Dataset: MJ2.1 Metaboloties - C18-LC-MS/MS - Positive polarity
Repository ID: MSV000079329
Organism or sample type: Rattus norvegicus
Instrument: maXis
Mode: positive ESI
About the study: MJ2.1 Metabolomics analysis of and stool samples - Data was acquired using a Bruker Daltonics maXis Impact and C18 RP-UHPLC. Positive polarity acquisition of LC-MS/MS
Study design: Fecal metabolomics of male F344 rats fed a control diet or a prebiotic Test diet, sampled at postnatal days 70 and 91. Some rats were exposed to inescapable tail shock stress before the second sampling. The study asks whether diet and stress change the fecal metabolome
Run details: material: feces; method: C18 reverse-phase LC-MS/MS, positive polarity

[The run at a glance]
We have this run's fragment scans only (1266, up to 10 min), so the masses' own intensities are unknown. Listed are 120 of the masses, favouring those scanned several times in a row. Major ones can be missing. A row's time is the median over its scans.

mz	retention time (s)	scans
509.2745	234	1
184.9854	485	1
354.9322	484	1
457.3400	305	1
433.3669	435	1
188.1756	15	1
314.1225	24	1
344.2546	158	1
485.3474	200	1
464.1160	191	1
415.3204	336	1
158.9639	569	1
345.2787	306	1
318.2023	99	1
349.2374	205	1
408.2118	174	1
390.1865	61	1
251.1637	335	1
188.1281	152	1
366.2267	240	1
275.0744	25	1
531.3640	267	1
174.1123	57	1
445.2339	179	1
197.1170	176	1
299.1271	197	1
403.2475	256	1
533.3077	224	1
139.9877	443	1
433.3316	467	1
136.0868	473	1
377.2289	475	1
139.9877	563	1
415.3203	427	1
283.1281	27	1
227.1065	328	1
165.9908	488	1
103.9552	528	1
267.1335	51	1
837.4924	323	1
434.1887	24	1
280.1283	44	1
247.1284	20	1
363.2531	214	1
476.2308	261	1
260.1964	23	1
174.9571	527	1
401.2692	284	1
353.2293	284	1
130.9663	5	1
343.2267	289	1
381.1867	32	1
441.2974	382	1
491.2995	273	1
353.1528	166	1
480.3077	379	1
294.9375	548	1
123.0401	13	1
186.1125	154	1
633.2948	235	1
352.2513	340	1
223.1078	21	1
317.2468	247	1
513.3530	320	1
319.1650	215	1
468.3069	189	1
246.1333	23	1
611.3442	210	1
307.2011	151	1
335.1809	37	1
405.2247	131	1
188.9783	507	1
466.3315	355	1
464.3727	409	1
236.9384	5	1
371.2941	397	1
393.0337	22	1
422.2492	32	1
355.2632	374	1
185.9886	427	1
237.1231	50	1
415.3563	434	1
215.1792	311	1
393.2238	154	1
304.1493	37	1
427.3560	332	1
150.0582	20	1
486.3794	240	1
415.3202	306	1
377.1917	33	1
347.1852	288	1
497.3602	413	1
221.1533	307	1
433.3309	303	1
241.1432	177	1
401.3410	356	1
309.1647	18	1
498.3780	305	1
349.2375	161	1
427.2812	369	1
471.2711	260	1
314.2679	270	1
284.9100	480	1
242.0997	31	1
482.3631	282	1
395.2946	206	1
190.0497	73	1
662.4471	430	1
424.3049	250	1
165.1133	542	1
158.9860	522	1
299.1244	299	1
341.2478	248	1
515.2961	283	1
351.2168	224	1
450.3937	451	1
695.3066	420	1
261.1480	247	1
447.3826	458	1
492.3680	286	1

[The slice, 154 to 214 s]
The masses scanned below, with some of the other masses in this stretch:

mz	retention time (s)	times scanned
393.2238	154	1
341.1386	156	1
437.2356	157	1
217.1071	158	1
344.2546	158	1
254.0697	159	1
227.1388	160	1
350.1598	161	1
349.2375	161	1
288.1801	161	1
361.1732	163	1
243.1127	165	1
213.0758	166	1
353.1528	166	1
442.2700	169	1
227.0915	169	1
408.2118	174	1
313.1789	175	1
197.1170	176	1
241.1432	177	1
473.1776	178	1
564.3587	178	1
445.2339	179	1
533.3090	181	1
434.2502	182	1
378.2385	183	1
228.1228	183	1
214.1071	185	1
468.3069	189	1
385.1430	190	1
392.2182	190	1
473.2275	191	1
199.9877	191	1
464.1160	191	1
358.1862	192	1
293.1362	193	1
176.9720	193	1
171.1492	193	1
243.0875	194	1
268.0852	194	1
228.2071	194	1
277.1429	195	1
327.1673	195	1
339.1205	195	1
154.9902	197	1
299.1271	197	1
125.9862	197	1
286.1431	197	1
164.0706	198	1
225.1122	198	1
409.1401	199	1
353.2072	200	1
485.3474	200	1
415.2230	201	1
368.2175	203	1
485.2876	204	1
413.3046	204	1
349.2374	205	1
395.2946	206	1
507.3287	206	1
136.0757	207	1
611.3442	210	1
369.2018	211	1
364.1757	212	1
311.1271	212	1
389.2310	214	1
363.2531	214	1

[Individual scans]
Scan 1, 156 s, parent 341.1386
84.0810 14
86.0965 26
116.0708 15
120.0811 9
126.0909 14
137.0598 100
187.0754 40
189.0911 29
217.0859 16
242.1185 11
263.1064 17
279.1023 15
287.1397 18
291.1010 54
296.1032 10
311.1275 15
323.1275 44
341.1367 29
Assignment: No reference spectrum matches. No confident formula. Mass differences fit H2O to 323.1275, CH2O to 311.1275. By mass alone: 120.0811 C8H10N+, 116.0708 C5H10NO2+, 86.0965 C5H12N+, 84.0810 C5H10N+.

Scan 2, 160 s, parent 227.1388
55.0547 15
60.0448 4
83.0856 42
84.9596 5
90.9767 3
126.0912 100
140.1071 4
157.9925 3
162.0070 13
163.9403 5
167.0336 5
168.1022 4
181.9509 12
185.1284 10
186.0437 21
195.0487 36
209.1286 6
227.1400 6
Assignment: The ion is C11H19N2O3+.
Peak assignments:
55.0547 = C4H7+
60.0448 = C2H6NO+
83.0856 = C6H11+
126.0912 = C7H12NO+
140.1071 = C8H14NO+ loss of C3H5NO2
185.1284 = C9H17N2O2+ loss of C2H2O
209.1286 = C11H17N2O2+ loss of H2O
227.1400 = C11H19N2O3+ (precursor)

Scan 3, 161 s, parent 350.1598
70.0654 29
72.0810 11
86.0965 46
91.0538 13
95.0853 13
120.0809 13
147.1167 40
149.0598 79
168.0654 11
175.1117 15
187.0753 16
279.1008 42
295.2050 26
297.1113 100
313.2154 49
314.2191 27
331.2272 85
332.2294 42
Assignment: Ion formula probably C18H24NO6+.
Peak assignments:
70.0654 = C4H8N+
72.0810 = C4H10N+
86.0965 = C5H12N+
91.0538 = C7H7+
95.0853 = C7H11+
120.0809 = C8H10N+
147.1167 = C11H15+
149.0598 = C9H9O2+
168.0654 = C8H10NO3+
175.1117 = C12H15O+
187.0753 = C12H11O2+
279.1008 = C18H15O3+
297.1113 = C18H17O4+ loss of 2 H2O + NH3

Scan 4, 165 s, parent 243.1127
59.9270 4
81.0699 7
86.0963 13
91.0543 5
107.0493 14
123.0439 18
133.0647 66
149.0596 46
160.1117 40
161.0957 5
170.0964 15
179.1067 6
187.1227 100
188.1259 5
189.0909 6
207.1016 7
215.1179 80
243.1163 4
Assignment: The ion is C14H15N2O2+.
Peak assignments:
81.0699 = C6H9+
91.0543 = C7H7+
107.0493 = C7H7O+
123.0439 = C7H7O2+
133.0647 = C9H9O+
149.0596 = C9H9O2+ loss of C5H6N2
160.1117 = C11H14N+ loss of C3HNO2
161.0957 = C11H13O+ loss of C3H2N2O
170.0964 = C12H12N+ loss of C2H3NO2
187.1227 = C12H15N2+ loss of C2O2
189.0909 = C12H13O2+ loss of C2H2N2
215.1179 = C13H15N2O+ loss of CO

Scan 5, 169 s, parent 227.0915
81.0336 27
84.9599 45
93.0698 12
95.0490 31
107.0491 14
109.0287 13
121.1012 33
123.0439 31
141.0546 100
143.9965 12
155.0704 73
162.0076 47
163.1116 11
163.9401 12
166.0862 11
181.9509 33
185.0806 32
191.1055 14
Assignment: The ion is C11H15O5+.
Peak assignments:
81.0336 = C5H5O+
93.0698 = C7H9+
95.0490 = C6H7O+
107.0491 = C7H7O+
109.0287 = C6H5O2+
121.1012 = C9H13+
123.0439 = C7H7O2+
141.0546 = C7H9O3+ loss of C4H6O2
155.0704 = C8H11O3+ loss of C3H4O2
185.0806 = C9H13O4+ loss of C2H2O

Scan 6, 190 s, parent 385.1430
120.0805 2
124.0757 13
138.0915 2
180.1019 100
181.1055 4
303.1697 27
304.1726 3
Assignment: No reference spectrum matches. Ranked ion formulas (unconfirmed): C17H25N2O6S+ 0.29. By mass alone: 124.0757 C7H10NO+.

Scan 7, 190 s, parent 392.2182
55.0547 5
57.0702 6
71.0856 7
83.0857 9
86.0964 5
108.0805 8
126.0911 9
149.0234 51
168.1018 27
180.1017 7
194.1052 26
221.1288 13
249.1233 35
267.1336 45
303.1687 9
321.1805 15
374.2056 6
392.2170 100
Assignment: Ion formula probably C20H30N3O5+.
Peak assignments:
55.0547 = C4H7+
57.0702 = C4H9+
71.0856 = C5H11+
83.0857 = C6H11+
86.0964 = C5H12N+
108.0805 = C7H10N+
126.0911 = C7H12NO+
149.0234 = C8H5O3+
168.1018 = C9H14NO2+
180.1017 = C10H14NO2+
194.1052 = C10H14N2O2+•
221.1288 = C12H17N2O2+
249.1233 = C13H17N2O3+
267.1336 = C13H19N2O4+
321.1805 = C17H25N2O4+ loss of C3H5NO
392.2170 = C20H30N3O5+ (precursor)

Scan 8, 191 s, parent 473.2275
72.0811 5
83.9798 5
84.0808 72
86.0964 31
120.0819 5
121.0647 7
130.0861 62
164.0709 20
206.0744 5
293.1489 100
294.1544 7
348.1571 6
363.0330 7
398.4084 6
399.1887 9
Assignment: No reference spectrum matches. No confident formula. By mass alone: 130.0861 C6H12NO2+, 121.0647 C8H9O+, 86.0964 C5H12N+, 84.0808 C5H10N+, 72.0811 C4H10N+.

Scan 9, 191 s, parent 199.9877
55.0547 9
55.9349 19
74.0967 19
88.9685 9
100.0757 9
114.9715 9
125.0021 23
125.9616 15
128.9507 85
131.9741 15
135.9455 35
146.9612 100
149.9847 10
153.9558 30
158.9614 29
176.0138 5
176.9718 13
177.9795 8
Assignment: Likely inorganic or metal-containing ion.

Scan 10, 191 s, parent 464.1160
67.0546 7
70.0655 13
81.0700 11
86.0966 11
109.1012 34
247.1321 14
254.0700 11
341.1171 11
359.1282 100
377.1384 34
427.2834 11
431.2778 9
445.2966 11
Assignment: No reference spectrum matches. Ranked ion formulas (unconfirmed): C25H22NO6S+ 0.63. Top candidate: [M+H]+ of C25H21NO6S. Under C25H22NO6S+: assigned product ions: 377.1384 C23H21O5+, 359.1282 C23H19O4+, 341.1171 C23H17O3+, 109.1012 C8H13+, 86.0966 C5H12N+, 81.0700 C6H9+, 70.0655 C4H8N+, 67.0546 C5H7+.

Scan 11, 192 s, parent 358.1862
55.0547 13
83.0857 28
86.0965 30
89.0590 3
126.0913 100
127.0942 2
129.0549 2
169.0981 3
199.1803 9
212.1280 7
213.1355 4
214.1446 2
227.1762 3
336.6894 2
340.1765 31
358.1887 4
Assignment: Formula only (level 4): ion C17H28NO7+; adduct uncertain.
Peak assignments:
55.0547 = C4H7+
83.0857 = C6H11+
86.0965 = C5H12N+
126.0913 = C7H12NO+
212.1280 = C11H18NO3+
340.1765 = C17H26NO6+ loss of H2O
358.1887 = C17H28NO7+ (precursor)

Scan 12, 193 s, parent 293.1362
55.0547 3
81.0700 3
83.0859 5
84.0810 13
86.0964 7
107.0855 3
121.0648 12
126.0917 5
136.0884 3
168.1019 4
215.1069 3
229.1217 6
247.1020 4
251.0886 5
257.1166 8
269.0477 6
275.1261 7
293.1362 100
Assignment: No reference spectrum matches. No confident formula. Mass differences fit H2O to 275.1261, C3H6 to 251.0886. By mass alone: 126.0917 C7H12NO+, 121.0648 C8H9O+, 107.0855 C8H11+, 86.0964 C5H12N+, 84.0810 C5H10N+, 83.0859 C6H11+, 81.0700 C6H9+, 55.0547 C4H7+.

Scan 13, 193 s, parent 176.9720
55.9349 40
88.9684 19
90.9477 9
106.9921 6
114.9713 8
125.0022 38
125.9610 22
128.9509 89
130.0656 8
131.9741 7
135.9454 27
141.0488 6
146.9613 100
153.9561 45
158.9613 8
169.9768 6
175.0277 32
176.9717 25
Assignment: Likely inorganic or metal-containing ion.

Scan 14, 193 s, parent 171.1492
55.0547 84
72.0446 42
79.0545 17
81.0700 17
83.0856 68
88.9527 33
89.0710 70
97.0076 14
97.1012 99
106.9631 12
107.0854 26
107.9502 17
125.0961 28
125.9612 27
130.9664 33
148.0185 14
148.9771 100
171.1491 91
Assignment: Ion C9H19N2O+, likely [M+H]+ of C9H18N2O; structure open.
Peak assignments:
55.0547 = C4H7+
72.0446 = C3H6NO+ loss of C6H13N
79.0545 = C6H7+
81.0700 = C6H9+ loss of C3H10N2O
83.0856 = C6H11+ loss of C3H8N2O
89.0710 = C3H9N2O+ loss of C6H10
97.1012 = C7H13+ loss of C2H6N2O
107.0854 = C8H11+
125.0961 = C8H13O+ loss of CH6N2
171.1491 = C9H19N2O+ (precursor)
Ranked candidates for C9H18N2O [M+H]+:
3-Cyclohexyl-1,1-dimethylurea, CN(C)C(=O)NC1CCCCC1, p=0.21
none of these, p=0.79

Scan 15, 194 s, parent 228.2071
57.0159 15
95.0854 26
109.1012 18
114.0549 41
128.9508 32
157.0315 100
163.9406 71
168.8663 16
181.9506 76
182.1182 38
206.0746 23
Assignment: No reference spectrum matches. No confident formula. By mass alone: 109.1012 C8H13+, 95.0854 C7H11+.

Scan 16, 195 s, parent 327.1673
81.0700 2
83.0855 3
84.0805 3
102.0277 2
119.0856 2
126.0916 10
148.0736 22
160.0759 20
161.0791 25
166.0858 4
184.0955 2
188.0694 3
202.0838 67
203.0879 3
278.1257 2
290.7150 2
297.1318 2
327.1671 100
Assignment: Ion C17H24N2NaO3+, likely [M+Na]+ of C17H24N2O3; structure open. A better scan would help confirm this.
Peak assignments:
83.0855 = C6H11+
84.0805 = C5H10N+
126.0916 = C7H12NO+
148.0736 = C7H11NNaO+
160.0759 = C10H10NO+
166.0858 = C9H12NO2+
202.0838 = C10H13NNaO2+
327.1671 = C17H24N2NaO3+ (precursor)

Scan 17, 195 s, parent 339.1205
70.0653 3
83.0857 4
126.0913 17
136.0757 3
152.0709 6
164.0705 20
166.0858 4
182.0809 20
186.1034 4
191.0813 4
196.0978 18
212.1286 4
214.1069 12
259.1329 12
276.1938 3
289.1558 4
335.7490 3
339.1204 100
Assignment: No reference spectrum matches. No confident formula. By mass alone: 152.0709 C8H10NO2+, 136.0757 C8H10NO+, 126.0913 C7H12NO+, 83.0857 C6H11+, 70.0653 C4H8N+.

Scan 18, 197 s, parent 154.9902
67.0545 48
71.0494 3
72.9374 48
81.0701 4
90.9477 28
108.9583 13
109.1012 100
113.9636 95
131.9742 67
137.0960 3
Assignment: Reads as iron adduct ion (FeC4H7N2O+).

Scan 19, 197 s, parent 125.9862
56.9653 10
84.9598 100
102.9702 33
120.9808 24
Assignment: Reads as calcium adduct ion (CaC3H4NO2+).

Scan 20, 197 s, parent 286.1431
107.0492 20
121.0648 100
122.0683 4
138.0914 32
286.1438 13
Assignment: Likely 3-(4-hydroxyphenyl)-N-[2-(4-hydroxyphenyl)ethyl]propanamide, O=C(CCc1ccc(O)cc1)NCCc1ccc(O)cc1 (C17H19NO3, [M+H]+). Likely class: Phenols.
Peak assignments:
107.0492 = C7H7O+ hydroxybenzyl
121.0648 = C8H9O+
138.0914 = C8H12NO+
286.1438 = C17H20NO3+ (precursor)
Ranked candidates for C17H19NO3 [M+H]+:
3-(4-hydroxyphenyl)-N-[2-(4-hydroxyphenyl)ethyl]propanamide, O=C(CCc1ccc(O)cc1)NCCc1ccc(O)cc1, p=0.72
none of these, p=0.28

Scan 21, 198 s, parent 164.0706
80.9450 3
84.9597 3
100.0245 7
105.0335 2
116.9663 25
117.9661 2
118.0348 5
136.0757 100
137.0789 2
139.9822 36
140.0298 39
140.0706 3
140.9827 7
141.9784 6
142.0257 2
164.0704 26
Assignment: The ion is C9H10NO2+. This ion alone may not settle the call.

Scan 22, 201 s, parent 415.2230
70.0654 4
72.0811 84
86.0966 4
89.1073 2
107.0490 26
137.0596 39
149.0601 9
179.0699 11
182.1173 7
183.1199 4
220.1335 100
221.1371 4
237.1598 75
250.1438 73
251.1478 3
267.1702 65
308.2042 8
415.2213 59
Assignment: Ion C23H31N2O5+, likely [M+H]+ of C23H30N2O5; structure open. Likely class: Phenols.
Peak assignments:
72.0811 = C4H10N+
107.0490 = C7H7O+
137.0596 = C8H9O2+
149.0601 = C9H9O2+
179.0699 = C10H11O3+
182.1173 = C10H16NO2+
220.1335 = C13H18NO2+
237.1598 = C13H21N2O2+
250.1438 = C14H20NO3+
267.1702 = C14H23N2O3+
415.2213 = C23H31N2O5+ (precursor)
Ranked candidates for C23H30N2O5 [M+H]+:
COc1cc(CCC(=O)NCCCCNC(=O)CCc2ccc(O)cc2)ccc1O (in silico), p=0.20
none of these, p=0.80

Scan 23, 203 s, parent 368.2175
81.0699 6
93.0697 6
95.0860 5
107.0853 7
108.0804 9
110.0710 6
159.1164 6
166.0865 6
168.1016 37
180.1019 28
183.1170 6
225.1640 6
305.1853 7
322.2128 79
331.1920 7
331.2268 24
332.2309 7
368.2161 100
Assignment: Ion C18H30N3O5+, likely [M+H]+ of C18H29N3O5; structure open. Likely class: Carboxylic acids and derivatives.
Peak assignments:
81.0699 = C6H9+
93.0697 = C7H9+
95.0860 = C7H11+
107.0853 = C8H11+
108.0804 = C7H10N+
110.0710 = C5H8N3+
159.1164 = C12H15+
166.0865 = C9H12NO2+
168.1016 = C9H14NO2+
180.1019 = C10H14NO2+
183.1170 = C14H15+
225.1640 = C17H21+
305.1853 = C17H25N2O3+ loss of CH5NO2
322.2128 = C17H28N3O3+ loss of CH2O2
368.2161 = C18H30N3O5+ (precursor)

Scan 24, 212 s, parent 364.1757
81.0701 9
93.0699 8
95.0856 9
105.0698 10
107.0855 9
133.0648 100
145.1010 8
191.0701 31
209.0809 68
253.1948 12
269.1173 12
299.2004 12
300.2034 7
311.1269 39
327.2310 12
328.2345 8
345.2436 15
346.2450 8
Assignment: Ion C19H26NO6+, likely [M+NH4]+ of C19H22O6; structure open.
Peak assignments:
81.0701 = C6H9+
93.0699 = C7H9+
95.0856 = C7H11+
105.0698 = C8H9+
107.0855 = C8H11+
133.0648 = C9H9O+
145.1010 = C11H13+
191.0701 = C11H11O3+
209.0809 = C11H13O4+
269.1173 = C17H17O3+
311.1269 = C19H19O4+ loss of 2 H2O + NH3

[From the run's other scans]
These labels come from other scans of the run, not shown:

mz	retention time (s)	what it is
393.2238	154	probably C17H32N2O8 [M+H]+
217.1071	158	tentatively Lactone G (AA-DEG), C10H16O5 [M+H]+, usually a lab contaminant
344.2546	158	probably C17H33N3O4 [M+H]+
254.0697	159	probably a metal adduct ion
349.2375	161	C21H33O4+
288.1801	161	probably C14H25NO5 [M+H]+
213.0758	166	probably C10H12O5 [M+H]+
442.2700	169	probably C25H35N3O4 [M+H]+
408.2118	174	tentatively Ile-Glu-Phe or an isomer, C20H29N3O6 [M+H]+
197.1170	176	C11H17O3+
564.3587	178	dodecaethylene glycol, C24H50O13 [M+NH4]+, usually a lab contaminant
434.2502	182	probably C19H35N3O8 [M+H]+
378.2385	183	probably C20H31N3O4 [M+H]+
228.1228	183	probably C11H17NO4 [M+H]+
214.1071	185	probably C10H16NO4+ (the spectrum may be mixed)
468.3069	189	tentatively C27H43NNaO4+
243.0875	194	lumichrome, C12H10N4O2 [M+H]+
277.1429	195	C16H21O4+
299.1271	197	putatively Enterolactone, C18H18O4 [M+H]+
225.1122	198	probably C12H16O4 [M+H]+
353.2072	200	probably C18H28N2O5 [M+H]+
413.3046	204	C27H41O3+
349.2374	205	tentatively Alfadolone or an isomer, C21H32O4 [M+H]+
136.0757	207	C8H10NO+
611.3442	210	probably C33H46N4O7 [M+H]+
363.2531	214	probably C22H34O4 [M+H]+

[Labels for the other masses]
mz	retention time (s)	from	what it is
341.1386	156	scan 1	unknown
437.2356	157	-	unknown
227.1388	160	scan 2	C11H19N2O3+
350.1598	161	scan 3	tentatively C18H24NO6+
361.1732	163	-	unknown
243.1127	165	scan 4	C14H15N2O2+
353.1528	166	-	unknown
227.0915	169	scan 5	C11H15O5+
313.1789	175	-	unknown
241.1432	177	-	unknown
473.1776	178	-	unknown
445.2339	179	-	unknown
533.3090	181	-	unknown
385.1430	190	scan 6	unknown
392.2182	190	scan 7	tentatively C20H30N3O5+
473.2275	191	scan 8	unknown
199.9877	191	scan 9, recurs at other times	probably an inorganic or metal-containing ion (perhaps background, or a peak's tail)
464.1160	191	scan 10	unknown
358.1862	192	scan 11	C17H28NO7+
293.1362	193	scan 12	unknown
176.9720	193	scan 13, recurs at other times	probably an inorganic or metal-containing ion (perhaps background, or a peak's tail)
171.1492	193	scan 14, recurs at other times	probably C9H18N2O [M+H]+ (perhaps background, or a peak's tail)
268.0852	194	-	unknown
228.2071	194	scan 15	unknown
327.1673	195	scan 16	probably C17H24N2O3 [M+Na]+
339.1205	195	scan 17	unknown
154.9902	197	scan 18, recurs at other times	probably an iron adduct ion (perhaps background, or a peak's tail)
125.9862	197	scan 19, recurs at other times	probably a calcium adduct ion (perhaps background, or a peak's tail)
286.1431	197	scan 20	likely 3-(4-hydroxyphenyl)-N-[2-(4-hydroxyphenyl)ethyl]propanamide, C17H19NO3 [M+H]+
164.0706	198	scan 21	probably C9H10NO2+
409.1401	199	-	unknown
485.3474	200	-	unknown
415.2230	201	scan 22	probably C23H30N2O5 [M+H]+
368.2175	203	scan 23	probably C18H29N3O5 [M+H]+
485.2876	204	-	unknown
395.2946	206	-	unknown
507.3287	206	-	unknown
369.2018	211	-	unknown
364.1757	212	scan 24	probably C19H22O6 [M+NH4]+
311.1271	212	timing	probably [M+H-2H2O]+ of the molecule that gives 364.1757 (C19H22O6)
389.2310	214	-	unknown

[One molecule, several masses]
- At 212 s, 2 masses probably come from one molecule, C19H22O6: 364.1757 [M+NH4]+ and 311.1271 [M+H-2H2O]+.